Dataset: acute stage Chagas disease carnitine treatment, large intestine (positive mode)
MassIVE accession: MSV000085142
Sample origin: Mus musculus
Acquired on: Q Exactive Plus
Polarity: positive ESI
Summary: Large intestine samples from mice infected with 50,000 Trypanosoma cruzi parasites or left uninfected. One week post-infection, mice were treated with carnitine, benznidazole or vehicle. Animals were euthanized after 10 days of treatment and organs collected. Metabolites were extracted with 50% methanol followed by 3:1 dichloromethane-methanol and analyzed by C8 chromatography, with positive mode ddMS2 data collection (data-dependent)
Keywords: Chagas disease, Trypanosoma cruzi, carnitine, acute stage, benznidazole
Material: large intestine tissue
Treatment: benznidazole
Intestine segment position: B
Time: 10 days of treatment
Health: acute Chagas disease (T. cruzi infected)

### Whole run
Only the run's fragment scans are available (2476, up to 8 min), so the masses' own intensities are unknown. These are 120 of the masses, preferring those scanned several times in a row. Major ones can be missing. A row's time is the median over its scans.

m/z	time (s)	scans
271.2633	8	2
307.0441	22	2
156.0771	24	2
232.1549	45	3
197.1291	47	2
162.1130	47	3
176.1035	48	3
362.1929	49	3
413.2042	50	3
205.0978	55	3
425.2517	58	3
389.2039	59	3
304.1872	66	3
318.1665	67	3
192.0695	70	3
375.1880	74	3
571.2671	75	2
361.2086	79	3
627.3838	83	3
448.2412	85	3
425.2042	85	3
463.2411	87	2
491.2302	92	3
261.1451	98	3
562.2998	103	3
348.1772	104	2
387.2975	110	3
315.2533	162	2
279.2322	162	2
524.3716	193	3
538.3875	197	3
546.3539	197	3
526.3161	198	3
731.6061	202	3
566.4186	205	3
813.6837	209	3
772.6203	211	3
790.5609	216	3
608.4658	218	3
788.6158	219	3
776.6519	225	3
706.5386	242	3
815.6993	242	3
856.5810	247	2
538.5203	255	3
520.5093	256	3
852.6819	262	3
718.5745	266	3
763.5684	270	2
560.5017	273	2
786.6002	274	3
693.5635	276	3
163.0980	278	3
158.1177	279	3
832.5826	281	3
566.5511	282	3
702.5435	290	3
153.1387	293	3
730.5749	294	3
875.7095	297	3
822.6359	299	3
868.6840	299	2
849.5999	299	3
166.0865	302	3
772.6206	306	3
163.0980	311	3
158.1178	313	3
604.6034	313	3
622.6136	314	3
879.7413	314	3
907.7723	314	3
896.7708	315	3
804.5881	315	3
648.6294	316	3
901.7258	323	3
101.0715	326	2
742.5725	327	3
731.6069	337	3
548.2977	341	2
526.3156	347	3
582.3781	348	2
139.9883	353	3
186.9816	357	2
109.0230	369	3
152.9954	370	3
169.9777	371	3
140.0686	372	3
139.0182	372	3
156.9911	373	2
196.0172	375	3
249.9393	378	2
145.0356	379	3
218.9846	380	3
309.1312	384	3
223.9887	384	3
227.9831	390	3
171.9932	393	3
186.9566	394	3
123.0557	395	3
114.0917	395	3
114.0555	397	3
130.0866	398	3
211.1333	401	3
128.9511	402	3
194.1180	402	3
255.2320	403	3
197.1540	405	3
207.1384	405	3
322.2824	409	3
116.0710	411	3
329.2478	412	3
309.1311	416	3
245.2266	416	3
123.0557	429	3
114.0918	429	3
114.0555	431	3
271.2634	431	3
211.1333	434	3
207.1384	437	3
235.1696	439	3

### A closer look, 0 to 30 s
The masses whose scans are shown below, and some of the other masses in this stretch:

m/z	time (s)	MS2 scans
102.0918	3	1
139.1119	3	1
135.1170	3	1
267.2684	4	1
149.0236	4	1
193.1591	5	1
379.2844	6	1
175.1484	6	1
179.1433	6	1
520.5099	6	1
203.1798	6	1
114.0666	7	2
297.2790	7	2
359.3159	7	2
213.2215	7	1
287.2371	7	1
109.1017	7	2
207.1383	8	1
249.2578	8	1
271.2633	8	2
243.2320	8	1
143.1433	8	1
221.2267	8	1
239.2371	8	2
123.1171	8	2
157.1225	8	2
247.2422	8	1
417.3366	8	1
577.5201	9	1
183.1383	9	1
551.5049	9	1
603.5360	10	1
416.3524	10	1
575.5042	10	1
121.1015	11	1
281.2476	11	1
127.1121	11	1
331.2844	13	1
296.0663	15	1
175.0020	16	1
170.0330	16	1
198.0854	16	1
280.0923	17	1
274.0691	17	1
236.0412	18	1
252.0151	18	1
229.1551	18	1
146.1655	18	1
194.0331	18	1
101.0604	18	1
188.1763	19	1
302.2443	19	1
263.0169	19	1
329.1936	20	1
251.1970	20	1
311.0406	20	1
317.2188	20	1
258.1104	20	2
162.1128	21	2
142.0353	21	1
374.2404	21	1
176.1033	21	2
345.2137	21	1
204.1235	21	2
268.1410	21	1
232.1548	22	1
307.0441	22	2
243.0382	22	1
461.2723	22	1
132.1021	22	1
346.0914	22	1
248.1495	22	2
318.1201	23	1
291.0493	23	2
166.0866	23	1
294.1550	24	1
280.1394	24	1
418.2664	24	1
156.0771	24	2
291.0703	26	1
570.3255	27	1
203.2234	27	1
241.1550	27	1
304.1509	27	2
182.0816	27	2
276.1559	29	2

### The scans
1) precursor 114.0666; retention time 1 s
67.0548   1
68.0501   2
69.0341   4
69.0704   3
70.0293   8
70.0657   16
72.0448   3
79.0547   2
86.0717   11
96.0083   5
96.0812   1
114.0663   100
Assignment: Losses from the precursor: CO to 86.0717. Assigned ions: 86.0717 C3H8N3+, 72.0448 C3H6NO+, 70.0293 C3H4NO+. C4H8N3O+; most likely C4H7N3O as [M+H]+. No structure assigned.

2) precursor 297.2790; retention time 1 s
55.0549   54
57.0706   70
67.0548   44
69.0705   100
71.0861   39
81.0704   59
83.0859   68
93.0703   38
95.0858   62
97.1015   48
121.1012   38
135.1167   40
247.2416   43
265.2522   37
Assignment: Losses from the precursor: CH4O to 265.2522. A weak lead: FA 18:1 methyl ester, C19H36O2, [M+H]+. Confidence 0.64.

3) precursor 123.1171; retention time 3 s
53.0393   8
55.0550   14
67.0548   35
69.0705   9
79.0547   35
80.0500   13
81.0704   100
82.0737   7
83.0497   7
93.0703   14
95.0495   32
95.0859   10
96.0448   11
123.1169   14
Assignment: Composition C9H15+; not identified further. Confidence 1.00.

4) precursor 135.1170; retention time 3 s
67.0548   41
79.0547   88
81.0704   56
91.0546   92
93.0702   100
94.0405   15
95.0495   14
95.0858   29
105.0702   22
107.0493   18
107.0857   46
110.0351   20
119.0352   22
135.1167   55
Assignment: Composition C10H15+; not identified further. Confidence 1.00.

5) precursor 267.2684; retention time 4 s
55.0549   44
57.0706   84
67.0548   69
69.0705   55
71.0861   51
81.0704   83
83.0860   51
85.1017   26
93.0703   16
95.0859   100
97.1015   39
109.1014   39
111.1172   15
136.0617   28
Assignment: Composition C18H35O+; not identified further. Confidence 1.00.

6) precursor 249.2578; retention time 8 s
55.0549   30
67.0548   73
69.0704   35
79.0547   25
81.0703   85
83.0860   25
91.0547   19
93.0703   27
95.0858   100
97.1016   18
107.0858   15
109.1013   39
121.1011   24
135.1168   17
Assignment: Composition C18H33+; not identified further. Confidence 1.00.

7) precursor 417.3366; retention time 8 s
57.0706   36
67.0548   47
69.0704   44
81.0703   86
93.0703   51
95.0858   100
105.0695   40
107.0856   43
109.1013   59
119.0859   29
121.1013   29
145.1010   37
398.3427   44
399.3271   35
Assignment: Assigned ions: 109.1013 C8H13+, 95.0858 C7H11+, 81.0703 C6H9+. Composition C27H45O3+; not identified further. Confidence 1.00.

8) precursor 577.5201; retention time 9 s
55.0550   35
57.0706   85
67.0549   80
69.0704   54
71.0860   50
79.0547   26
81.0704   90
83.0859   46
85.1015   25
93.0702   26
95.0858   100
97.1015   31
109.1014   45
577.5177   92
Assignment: Peaks explained: 95.0858 C7H11+, 81.0704 C6H9+, 71.0860 C5H11+, 69.0704 C5H9+, 67.0549 C5H7+, 57.0706 C4H9+. Ion formula probably C37H69O4+.

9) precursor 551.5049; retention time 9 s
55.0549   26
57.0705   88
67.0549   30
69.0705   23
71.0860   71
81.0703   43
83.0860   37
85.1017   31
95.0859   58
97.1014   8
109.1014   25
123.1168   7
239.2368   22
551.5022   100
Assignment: Composition C35H67O4+; not identified further. Confidence 1.00.

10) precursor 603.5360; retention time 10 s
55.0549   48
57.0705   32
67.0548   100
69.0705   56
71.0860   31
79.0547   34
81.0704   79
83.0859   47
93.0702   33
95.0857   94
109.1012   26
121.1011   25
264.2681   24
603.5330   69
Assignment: C39H71O4+; most likely C39H72O5 as [M+H-H2O]+. No structure assigned. Confidence 0.93.

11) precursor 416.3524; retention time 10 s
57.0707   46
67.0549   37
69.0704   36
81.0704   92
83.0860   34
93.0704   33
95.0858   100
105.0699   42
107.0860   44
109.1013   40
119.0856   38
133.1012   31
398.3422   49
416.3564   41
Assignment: Composition C27H46NO2+; not identified further. Confidence 1.00.

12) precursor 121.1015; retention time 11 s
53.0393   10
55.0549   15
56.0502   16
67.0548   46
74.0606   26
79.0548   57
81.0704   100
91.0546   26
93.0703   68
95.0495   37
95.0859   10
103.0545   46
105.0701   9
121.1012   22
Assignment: Fragment formulas: 93.0703 C7H9+, 81.0704 C6H9+, 79.0548 C6H7+, 67.0548 C5H7+. Composition C9H13+; not identified further. Confidence 1.00.

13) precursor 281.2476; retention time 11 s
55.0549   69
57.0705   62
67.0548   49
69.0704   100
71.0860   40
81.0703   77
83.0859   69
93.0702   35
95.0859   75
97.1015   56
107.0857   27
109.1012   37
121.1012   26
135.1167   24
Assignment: [M+H]+ of FA 18:2, C18H32O2; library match, given at the level the spectrum supports. Compound class: fatty acid.

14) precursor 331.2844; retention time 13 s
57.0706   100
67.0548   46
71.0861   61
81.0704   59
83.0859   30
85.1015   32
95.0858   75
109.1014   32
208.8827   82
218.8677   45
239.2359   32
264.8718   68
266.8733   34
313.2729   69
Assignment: Composition C19H39O4+; not identified further. Confidence 1.00.

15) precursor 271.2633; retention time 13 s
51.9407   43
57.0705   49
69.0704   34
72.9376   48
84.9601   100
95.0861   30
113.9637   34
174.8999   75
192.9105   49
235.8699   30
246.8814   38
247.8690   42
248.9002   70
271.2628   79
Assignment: Assigned product ions: 95.0861 C7H11+, 69.0704 C5H9+, 57.0705 C4H9+. C17H35O2+; most likely C17H34O2 as [M+H]+. No structure assigned. Much of the strong signal is not assigned to this ion.

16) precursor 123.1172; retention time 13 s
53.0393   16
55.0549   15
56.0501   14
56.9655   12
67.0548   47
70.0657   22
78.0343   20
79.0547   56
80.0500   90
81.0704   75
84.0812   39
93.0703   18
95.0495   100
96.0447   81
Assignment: Losses from the precursor: C3H6 to 81.0704, C4H8 to 67.0548, C5H8 to 55.0549. Low-mass fragments fit 93.0703 C7H9+, 81.0704 C6H9+, 79.0547 C6H7+, 67.0548 C5H7+, 53.0393 C4H5+.

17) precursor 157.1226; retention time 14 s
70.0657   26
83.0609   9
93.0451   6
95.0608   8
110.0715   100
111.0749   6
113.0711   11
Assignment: Low-mass fragments fit 113.0711 C5H9N2O+, 83.0609 C4H7N2+.

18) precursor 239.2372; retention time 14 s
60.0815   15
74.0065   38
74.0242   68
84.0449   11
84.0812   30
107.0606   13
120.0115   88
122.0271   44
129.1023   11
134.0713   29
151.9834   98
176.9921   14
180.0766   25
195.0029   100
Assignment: Unknown.

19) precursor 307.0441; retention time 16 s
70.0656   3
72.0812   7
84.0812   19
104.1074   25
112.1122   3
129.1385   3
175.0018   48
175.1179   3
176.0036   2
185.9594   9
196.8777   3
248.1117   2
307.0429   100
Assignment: Losses from the precursor: C5H8O4 to 175.0018. Low-mass fragments fit 104.1074 C5H14NO+, 84.0812 C5H10N+, 72.0812 C4H10N+, 70.0656 C4H8N+. Possible markers: 104.1074 (choline), 84.0812 (lysine or pipecolate immonium).

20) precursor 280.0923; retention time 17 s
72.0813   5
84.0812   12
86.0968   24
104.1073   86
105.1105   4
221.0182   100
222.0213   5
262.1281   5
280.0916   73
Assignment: Neutral losses: C3H9N (trimethylamine) to 221.0182. Marker ions: 104.1073 choline. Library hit: Glycero-3-phosphocholine; C8H20NO6P; [M+Na]+; C[N+](C)(C)CCOP(=O)([O-])OCC(O)CO. Compound class: Lipids and lipid-like molecules > Glycerophospholipids.

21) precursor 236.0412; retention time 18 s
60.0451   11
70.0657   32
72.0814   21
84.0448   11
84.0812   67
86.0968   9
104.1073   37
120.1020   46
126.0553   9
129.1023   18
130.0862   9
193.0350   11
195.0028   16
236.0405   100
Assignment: Composition C6H12KN3NaO3+; not identified further. This ion alone may not settle the call. Confidence 0.96.

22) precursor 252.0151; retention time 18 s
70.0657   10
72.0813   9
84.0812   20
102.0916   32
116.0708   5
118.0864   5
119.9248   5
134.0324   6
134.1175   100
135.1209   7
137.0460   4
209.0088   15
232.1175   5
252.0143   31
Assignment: Losses from the precursor: HNCO to 209.0088.

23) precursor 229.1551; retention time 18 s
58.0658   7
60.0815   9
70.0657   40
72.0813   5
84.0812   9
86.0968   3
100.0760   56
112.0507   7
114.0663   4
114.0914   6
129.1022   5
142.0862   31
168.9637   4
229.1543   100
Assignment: Assigned product ions: 100.0760 C5H10NO+, 70.0657 C4H8N+. Composition C11H21N2O3+; not identified further. Confidence 0.98.

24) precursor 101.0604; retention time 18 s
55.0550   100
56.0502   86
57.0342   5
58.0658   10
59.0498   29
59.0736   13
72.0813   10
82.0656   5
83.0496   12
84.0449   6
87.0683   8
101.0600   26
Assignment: Assigned product ions: 83.0496 C5H7O+, 59.0498 C3H7O+, 55.0550 C4H7+. C5H9O2+; most likely C5H8O2 as [M+H]+. No structure assigned. Confidence 0.97.
Chance of each structure for C5H8O2 [M+H]+:
- 5-valerolactone, O=C1CCCCO1, p=0.49
- 4-pentenoic acid, C=CCCC(=O)O, p=0.05
- Gamma-Valerolactone, CC1CCC(=O)O1, p=0.05
- Glutaraldehyde, O=CCCCC=O, p=0.03
- something else, p=0.38

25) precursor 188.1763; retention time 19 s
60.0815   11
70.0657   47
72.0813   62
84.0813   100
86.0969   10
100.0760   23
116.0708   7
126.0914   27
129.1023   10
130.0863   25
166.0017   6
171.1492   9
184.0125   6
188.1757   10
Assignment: Assigned ions: 100.0760 C5H10NO+, 84.0813 C5H10N+, 72.0813 C4H10N+, 70.0657 C4H8N+. Tentatively N1-Acetylspermidine, CC(=O)NCCCNCCCCN (C9H21N3O, [M+H]+). Confidence 0.63.
Chance of each structure for C9H21N3O [M+H]+:
- N1-Acetylspermidine, CC(=O)NCCCNCCCCN, p=0.63
- N8-Acetylspermidine, CC(=O)NCCCCNCCCN, p=0.03
- something else, p=0.34

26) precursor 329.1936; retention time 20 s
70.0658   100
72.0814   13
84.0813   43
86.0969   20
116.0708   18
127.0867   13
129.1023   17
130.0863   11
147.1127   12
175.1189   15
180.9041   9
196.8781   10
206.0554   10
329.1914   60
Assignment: Low-mass fragments fit 116.0708 C5H10NO2+, 86.0969 C5H12N+, 84.0813 C5H10N+, 72.0814 C4H10N+, 70.0658 C4H8N+. Possible markers: 84.0813 (lysine or pipecolate immonium), 70.0658 (proline immonium). Candidate ion formulas, none certain: C13H25N6O4+, score 0.41.

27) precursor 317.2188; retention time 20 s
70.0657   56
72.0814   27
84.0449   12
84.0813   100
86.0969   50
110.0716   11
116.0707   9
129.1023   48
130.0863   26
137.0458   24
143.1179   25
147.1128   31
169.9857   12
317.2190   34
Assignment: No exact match. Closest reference: isoleucylisoleucyllysine, CCC(C)C(N)C(=O)NC(C(=O)NC(CCCCN)C(=O)O)C(C)CC ([M+H]+ 373.2809), shifted by -56.0626 (-C4H8). Formula C14H28N4O4, [M+H]+. Treat the relationship as a lead only.

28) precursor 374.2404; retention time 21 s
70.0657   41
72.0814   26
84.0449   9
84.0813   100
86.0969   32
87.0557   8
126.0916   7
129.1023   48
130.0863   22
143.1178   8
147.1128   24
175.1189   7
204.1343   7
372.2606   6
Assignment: C16H32N5O5+; most likely C16H31N5O5 as [M+H]+. No structure assigned. Confidence 0.86.

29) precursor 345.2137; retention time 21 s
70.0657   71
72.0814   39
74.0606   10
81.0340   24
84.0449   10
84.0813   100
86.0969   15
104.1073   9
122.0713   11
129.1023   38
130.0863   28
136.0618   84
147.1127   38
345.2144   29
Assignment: C15H29N4O5+; most likely C15H28N4O5 as [M+H]+. No structure assigned. Confidence 0.78.

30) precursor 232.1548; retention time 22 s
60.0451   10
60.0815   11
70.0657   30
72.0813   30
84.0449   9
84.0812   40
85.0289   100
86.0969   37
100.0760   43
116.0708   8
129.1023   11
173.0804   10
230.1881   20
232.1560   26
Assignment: Assigned product ions: 100.0760 C5H10NO+, 86.0969 C5H12N+, 85.0289 C4H5O2+, 84.0812 C5H10N+, 72.0813 C4H10N+, 70.0657 C4H8N+. CAR 4:0, C11H21NO4, [M+H]+; acylcarnitine by its class-specific fragments. The spectrum gives chain length, not branching or attachment site.

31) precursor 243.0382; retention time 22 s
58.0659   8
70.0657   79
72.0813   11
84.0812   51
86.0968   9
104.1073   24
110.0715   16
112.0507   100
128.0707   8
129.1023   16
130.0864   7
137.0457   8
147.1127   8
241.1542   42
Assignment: Low-mass fragments fit 112.0507 C4H6N3O+, 110.0715 C5H8N3+, 58.0659 C3H8N+. Possible markers: 110.0715 (histidine immonium).

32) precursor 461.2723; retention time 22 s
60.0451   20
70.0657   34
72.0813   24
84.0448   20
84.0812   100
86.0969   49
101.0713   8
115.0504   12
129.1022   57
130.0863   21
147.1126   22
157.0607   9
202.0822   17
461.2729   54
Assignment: C19H37N6O7+; most likely C19H36N6O7 as [M+H]+. No structure assigned. Confidence 0.93. Likely class: Polypeptides.

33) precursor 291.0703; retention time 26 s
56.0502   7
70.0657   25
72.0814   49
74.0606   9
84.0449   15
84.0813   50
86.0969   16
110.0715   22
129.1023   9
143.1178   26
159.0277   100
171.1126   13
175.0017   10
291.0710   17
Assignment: Losses from the precursor: C5H8O4 to 159.0277. Assigned ions: 84.0813 C5H10N+, 72.0814 C4H10N+. Tentatively Inosine, O=c1nc[nH]c2c1ncn2C1OC(CO)C(O)C1O (C10H12N4O5, [M+Na]+). Confidence 0.63. Likely class: Purine nucleosides.
Chance of each structure for C10H12N4O5 [M+Na]+:
- Inosine, O=c1nc[nH]c2c1ncn2C1OC(CO)C(O)C1O, p=0.63
- 2-(hydroxymethyl)-5-(7H-purin-6-yloxy)oxolane-3,4-diol, OCC1OC(Oc2ncnc3nc[nH]c23)C(O)C1O, p=0.04
- something else, p=0.33

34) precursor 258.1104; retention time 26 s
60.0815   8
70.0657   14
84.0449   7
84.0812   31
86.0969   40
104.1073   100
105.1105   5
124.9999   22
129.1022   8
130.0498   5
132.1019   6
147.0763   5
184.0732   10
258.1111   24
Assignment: Elutes with scan 20, and the two masses fit one molecule, C8H20NO6P, as [M+Na]+ there and [M+H]+ here. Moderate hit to Glycero-3-phosphocholine, C[N+](C)(C)CCOP(=O)([O-])OCC(O)CO; C8H20NO6P as [M+H]+. The formula is firmer than the structure.

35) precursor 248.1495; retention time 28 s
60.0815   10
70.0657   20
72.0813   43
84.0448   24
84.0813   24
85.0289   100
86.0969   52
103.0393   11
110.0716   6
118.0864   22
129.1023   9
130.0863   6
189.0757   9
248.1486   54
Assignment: Lipid: CAR 4:0;O (C11H21NO5, [M+H]+).

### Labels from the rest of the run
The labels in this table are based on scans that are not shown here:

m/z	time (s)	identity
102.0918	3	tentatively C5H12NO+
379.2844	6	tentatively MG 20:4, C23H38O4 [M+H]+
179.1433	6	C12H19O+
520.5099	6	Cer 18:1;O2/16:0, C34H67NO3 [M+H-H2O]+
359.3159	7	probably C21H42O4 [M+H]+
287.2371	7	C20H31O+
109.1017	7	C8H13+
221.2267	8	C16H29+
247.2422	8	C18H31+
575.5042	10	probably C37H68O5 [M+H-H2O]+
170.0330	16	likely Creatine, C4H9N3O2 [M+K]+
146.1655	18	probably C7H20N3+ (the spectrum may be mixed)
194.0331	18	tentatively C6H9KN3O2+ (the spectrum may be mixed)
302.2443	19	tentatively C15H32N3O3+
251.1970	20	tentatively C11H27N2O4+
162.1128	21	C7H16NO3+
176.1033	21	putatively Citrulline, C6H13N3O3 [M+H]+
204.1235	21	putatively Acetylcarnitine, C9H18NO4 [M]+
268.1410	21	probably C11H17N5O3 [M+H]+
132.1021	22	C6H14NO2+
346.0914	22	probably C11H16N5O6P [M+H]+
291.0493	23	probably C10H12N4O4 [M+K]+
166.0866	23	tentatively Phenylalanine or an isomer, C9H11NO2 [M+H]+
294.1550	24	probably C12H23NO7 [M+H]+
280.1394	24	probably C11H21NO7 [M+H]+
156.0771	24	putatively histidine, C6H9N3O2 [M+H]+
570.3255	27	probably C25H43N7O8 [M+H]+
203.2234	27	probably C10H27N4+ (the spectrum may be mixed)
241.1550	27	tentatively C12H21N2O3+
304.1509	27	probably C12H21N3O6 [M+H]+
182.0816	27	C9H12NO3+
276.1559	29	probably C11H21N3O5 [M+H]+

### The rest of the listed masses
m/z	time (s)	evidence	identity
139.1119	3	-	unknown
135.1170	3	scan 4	C10H15+
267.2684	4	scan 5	C18H35O+
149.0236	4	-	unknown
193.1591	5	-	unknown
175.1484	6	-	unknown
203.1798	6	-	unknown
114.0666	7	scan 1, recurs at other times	probably C4H7N3O [M+H]+ (perhaps background, or a peak's tail)
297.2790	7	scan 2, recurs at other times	tentatively FA 18:1 methyl ester, C19H36O2 [M+H]+ (perhaps background, or a peak's tail)
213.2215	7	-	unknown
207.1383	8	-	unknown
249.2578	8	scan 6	C18H33+
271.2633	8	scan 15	probably C17H34O2 [M+H]+ (the spectrum may be mixed)
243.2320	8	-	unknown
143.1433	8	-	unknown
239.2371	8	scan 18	unknown
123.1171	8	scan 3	C9H15+
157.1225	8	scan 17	unknown
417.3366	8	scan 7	C27H45O3+
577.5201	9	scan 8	tentatively C37H69O4+
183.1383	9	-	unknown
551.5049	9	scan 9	C35H67O4+
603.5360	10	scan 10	probably C39H72O5 [M+H-H2O]+
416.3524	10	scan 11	C27H46NO2+
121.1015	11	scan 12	C9H13+
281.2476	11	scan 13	putatively FA 18:2, C18H32O2 [M+H]+
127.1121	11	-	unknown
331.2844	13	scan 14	C19H39O4+
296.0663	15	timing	probably [M+K]+ of the molecule that gives 280.0923 (putatively Glycero-3-phosphocholine)
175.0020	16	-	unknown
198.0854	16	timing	probably [M+Na]+ of the molecule that gives 176.1033 (putatively Citrulline)
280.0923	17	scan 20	putatively Glycero-3-phosphocholine, C8H20NO6P [M+Na]+
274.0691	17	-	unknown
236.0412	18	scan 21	probably C6H12KN3NaO3+
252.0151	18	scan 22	unknown
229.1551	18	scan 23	C11H21N2O3+
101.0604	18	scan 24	probably C5H8O2 [M+H]+
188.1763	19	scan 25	tentatively N1-Acetylspermidine, C9H21N3O [M+H]+
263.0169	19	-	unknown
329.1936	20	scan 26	unknown
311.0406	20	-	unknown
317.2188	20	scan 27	probably C14H28N4O4 [M+H]+
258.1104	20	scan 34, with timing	probably [M+H]+ of the molecule that gives 280.0923 (putatively Glycero-3-phosphocholine)
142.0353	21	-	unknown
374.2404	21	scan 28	probably C16H31N5O5 [M+H]+
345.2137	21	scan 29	probably C15H28N4O5 [M+H]+
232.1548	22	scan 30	CAR 4:0, C11H21NO4 [M+H]+
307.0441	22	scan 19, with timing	probably [M+K]+ of the molecule that gives 291.0703 (tentatively Inosine)
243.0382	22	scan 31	unknown
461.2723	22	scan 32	probably C19H36N6O7 [M+H]+
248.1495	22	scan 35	CAR 4:0;O, C11H21NO5 [M+H]+
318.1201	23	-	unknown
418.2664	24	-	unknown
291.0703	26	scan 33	tentatively Inosine, C10H12N4O5 [M+Na]+

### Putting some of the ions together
- At 17 s, 3 masses probably come from one molecule, putatively Glycero-3-phosphocholine (C8H20NO6P): 280.0923 [M+Na]+, 258.1104 [M+H]+ and 296.0663 [M+K]+.
- At 21 s, 2 masses probably come from one molecule, putatively Citrulline (C6H13N3O3): 176.1033 [M+H]+ and 198.0854 [M+Na]+.
- At 26 s, 2 masses probably come from one molecule, tentatively Inosine (C10H12N4O5): 291.0703 [M+Na]+ and 307.0441 [M+K]+.